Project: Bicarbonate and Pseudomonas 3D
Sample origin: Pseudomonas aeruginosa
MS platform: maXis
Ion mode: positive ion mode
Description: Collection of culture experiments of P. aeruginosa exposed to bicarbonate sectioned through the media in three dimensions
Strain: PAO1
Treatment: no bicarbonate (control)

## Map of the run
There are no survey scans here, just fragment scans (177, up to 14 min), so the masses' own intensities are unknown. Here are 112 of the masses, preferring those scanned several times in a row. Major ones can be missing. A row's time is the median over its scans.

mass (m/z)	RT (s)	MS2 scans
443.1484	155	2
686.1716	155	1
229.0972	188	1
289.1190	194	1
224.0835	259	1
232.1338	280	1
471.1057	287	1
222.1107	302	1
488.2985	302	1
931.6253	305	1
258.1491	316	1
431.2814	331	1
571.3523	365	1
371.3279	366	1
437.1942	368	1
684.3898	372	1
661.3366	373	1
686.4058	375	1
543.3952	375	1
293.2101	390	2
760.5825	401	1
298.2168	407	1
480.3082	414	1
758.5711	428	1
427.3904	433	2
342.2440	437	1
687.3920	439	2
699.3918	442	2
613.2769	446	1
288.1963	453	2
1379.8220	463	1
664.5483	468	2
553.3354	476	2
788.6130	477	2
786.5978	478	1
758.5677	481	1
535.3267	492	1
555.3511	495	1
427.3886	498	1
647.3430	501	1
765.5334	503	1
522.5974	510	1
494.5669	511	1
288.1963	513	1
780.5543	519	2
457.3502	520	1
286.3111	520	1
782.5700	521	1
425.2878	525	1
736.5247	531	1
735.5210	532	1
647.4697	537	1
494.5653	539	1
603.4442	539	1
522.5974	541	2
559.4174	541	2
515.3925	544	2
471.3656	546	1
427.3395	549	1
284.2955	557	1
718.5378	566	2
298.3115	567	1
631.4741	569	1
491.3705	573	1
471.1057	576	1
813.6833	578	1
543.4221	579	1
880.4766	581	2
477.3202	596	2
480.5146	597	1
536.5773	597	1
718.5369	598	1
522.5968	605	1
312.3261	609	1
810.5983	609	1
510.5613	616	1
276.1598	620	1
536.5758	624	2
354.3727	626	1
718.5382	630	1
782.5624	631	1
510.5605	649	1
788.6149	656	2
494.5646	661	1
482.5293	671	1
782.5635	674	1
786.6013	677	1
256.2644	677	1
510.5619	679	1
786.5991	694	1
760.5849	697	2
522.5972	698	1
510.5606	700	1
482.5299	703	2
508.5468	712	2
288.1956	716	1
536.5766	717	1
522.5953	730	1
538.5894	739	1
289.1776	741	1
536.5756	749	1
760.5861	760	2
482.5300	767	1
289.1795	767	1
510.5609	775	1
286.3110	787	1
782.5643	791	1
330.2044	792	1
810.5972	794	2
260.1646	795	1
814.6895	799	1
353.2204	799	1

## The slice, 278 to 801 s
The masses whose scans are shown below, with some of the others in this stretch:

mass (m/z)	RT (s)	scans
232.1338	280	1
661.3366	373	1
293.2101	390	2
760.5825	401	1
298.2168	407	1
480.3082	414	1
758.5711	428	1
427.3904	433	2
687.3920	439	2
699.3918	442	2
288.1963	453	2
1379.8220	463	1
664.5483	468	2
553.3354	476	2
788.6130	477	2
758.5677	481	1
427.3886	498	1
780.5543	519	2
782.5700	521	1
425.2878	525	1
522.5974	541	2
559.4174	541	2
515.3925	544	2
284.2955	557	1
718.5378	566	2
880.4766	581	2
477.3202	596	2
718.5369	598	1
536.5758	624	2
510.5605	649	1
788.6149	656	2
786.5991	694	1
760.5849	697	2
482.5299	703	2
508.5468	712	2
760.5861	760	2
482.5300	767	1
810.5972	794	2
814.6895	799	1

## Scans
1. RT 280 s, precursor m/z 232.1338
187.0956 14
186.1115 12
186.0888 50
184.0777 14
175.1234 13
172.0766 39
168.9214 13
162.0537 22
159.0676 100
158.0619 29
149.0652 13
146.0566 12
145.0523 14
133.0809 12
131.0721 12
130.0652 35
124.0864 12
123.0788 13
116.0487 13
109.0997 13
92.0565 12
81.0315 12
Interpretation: Likely formula C14H17NO2 ([M+H]+, ion C14H18NO2+).

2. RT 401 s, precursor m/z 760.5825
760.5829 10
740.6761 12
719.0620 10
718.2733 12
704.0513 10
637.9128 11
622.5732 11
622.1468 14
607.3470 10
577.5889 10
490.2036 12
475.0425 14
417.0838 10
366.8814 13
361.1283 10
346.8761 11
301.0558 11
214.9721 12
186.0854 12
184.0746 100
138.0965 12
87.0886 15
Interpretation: PC 34:1, C42H82NO8P, [M+H]+; phosphatidylcholine by its class-specific fragments.
Assigned peaks: 760.5829 C42H83NO8P+ (precursor); 622.5732 C39H76NO4+; 577.5889 C39H77O2+; 214.9721 C7H4O6P+; 184.0746 C12H10NO+

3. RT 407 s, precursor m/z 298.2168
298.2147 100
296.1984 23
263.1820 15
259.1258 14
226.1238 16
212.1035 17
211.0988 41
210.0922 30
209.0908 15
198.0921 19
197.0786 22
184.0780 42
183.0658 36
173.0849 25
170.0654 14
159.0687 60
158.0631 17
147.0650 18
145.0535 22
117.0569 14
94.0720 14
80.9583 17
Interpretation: Tentative composition C20H28NO+. Some main peaks are unassigned, so the spectrum may be mixed.

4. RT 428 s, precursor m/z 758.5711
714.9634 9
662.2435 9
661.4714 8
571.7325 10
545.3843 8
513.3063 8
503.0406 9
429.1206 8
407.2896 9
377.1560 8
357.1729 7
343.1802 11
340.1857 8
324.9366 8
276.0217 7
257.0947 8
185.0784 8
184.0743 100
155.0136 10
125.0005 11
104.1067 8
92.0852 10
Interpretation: phosphatidylcholine; PC 34:2; C42H80NO8P; [M+H]+. Only the total of carbons and double bonds is known.
Assigned peaks: 407.2896 C21H44O5P+; 340.1857 C14H31NO6P+; 125.0005 C2H6O4P+; 104.1067 C5H14NO+

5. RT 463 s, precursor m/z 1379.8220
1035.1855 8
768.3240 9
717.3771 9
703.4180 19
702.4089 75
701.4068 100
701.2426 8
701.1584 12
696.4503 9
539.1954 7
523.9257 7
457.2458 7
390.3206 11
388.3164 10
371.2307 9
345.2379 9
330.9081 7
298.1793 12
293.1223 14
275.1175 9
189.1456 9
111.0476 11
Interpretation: Tentative composition C68H124NaO26+. Another ion of the same compound would help confirm this. Some main peaks are unassigned, so the spectrum may be mixed.

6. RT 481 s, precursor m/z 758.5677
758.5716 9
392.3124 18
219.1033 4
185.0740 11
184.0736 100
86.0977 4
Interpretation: phosphatidylcholine; PC 34:2; C42H80NO8P; [M+H]+.
Assigned peaks: 758.5716 C42H81NO8P+ (precursor); 184.0736 C5H15NO4P+

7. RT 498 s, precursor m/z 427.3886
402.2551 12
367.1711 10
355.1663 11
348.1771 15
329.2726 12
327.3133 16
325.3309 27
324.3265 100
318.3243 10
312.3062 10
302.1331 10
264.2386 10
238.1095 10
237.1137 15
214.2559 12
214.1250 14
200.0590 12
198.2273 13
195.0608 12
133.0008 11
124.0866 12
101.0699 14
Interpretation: Tentative composition C25H51N2O3+. A better scan would help confirm this.

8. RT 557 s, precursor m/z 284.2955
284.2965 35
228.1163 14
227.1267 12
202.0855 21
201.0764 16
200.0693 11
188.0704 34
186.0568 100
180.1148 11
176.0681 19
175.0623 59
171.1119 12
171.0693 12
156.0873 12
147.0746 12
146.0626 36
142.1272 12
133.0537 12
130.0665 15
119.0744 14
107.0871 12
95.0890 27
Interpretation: Tentative composition C18H38NO+. Some main peaks are unassigned, so the spectrum may be mixed.

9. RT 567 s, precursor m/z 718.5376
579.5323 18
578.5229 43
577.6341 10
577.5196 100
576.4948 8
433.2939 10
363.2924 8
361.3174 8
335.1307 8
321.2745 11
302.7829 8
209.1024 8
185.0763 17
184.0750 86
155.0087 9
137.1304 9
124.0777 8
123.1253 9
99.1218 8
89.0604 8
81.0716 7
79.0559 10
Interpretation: The ion is C39H77NO8P+. (p = 1.00). Likely class: Glycerophospholipids.
Assigned peaks: 579.5323 C37H71O4+; 577.5196 C37H69O4+; 184.0750 C12H10NO+

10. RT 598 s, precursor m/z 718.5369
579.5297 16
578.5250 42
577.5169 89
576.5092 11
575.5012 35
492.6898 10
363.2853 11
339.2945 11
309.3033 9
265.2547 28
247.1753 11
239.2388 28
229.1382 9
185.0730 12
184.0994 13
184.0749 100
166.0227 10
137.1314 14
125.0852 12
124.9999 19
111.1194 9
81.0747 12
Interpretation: The ion is C39H77NO8P+. (p = 0.98). Likely class: Glycerophospholipids.
Assigned peaks: 578.5250 C33H73NO4P+; 577.5169 C37H69O4+; 576.5092 C33H71NO4P+; 575.5012 C37H67O4+; 184.0749 C12H10NO+; 137.1314 C10H17+; 124.9999 C2H6O4P+

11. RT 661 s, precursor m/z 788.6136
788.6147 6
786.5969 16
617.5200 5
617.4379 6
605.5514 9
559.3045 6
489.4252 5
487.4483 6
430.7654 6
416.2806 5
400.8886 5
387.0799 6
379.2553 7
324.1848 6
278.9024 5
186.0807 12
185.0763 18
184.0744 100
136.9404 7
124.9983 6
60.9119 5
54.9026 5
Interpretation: PC 36:1, C44H86NO8P, [M+H]+; phosphatidylcholine by its class-specific fragments. Only the total of carbons and double bonds is known.
Assigned peaks: 788.6147 C44H87NO8P+ (precursor); 605.5514 C39H73O4+; 487.4483 C33H59O2+; 416.2806 C25H38NO4+

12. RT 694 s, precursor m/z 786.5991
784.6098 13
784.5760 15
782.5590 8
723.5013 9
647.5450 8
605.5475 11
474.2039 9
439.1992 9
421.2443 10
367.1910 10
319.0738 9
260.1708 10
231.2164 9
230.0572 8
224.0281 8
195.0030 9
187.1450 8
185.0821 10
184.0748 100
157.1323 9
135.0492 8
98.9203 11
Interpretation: Lipid: PC 36:2 (C44H84NO8P, [M+H]+). Sum composition; the individual chains are not resolved.
Assigned peaks: 605.5475 C39H73O4+; 367.1910 C23H27O4+; 230.0572 C9H13NO4P+; 184.0748 C12H10NO+

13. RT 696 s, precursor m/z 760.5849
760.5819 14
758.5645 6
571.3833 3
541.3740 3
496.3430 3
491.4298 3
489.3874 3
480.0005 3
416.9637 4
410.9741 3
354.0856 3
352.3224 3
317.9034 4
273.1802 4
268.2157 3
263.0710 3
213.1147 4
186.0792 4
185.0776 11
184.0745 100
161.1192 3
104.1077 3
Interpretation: Fragments are those of a phosphatidylcholine. Mass fits PC 34:1, C42H82NO8P, as [M+H]+.

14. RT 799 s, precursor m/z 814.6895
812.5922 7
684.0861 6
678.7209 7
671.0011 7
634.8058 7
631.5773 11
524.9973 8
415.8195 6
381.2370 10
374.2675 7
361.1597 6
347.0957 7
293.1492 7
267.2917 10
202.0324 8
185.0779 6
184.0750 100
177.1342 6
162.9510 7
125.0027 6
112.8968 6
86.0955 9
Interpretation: A weak lead: SM 42:2;O2, C47H93N2O6P, [M+H]+. The selected precursor is its M+1 isotope peak. (p = 0.62)

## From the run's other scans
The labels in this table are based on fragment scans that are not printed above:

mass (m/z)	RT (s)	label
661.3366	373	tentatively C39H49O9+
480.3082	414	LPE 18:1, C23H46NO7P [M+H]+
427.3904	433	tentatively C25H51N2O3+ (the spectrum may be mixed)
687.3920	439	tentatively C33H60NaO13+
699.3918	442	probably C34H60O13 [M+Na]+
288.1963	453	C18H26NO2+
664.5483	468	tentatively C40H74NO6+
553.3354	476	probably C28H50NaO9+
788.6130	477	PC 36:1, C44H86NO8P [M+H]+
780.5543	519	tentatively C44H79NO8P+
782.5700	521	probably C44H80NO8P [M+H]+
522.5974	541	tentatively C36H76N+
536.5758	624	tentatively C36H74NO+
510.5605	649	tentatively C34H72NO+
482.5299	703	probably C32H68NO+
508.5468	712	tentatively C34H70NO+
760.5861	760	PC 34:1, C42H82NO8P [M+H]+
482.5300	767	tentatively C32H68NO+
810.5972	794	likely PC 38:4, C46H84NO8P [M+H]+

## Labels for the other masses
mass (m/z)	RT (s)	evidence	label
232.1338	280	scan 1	probably C14H17NO2 [M+H]+
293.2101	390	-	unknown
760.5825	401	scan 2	PC 34:1, C42H82NO8P [M+H]+
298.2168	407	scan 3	tentatively C20H28NO+ (the spectrum may be mixed)
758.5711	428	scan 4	PC 34:2, C42H80NO8P [M+H]+
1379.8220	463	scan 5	tentatively C68H124NaO26+ (the spectrum may be mixed)
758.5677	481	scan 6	PC 34:2, C42H80NO8P [M+H]+
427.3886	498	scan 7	tentatively C25H51N2O3+
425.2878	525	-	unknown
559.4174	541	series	likely an ethoxylated polymer, in a series 44.026 Da apart in neutral mass
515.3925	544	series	likely an ethoxylated polymer, in a series 44.026 Da apart in neutral mass
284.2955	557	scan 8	tentatively C18H38NO+ (the spectrum may be mixed)
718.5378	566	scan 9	C39H77NO8P+
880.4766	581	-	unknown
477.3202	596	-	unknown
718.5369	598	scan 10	C39H77NO8P+
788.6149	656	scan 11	PC 36:1, C44H86NO8P [M+H]+
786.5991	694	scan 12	PC 36:2, C44H84NO8P [M+H]+
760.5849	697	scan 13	PC 34:1, C42H82NO8P [M+H]+
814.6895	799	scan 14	perhaps an isotope peak of C47H94N2O6P+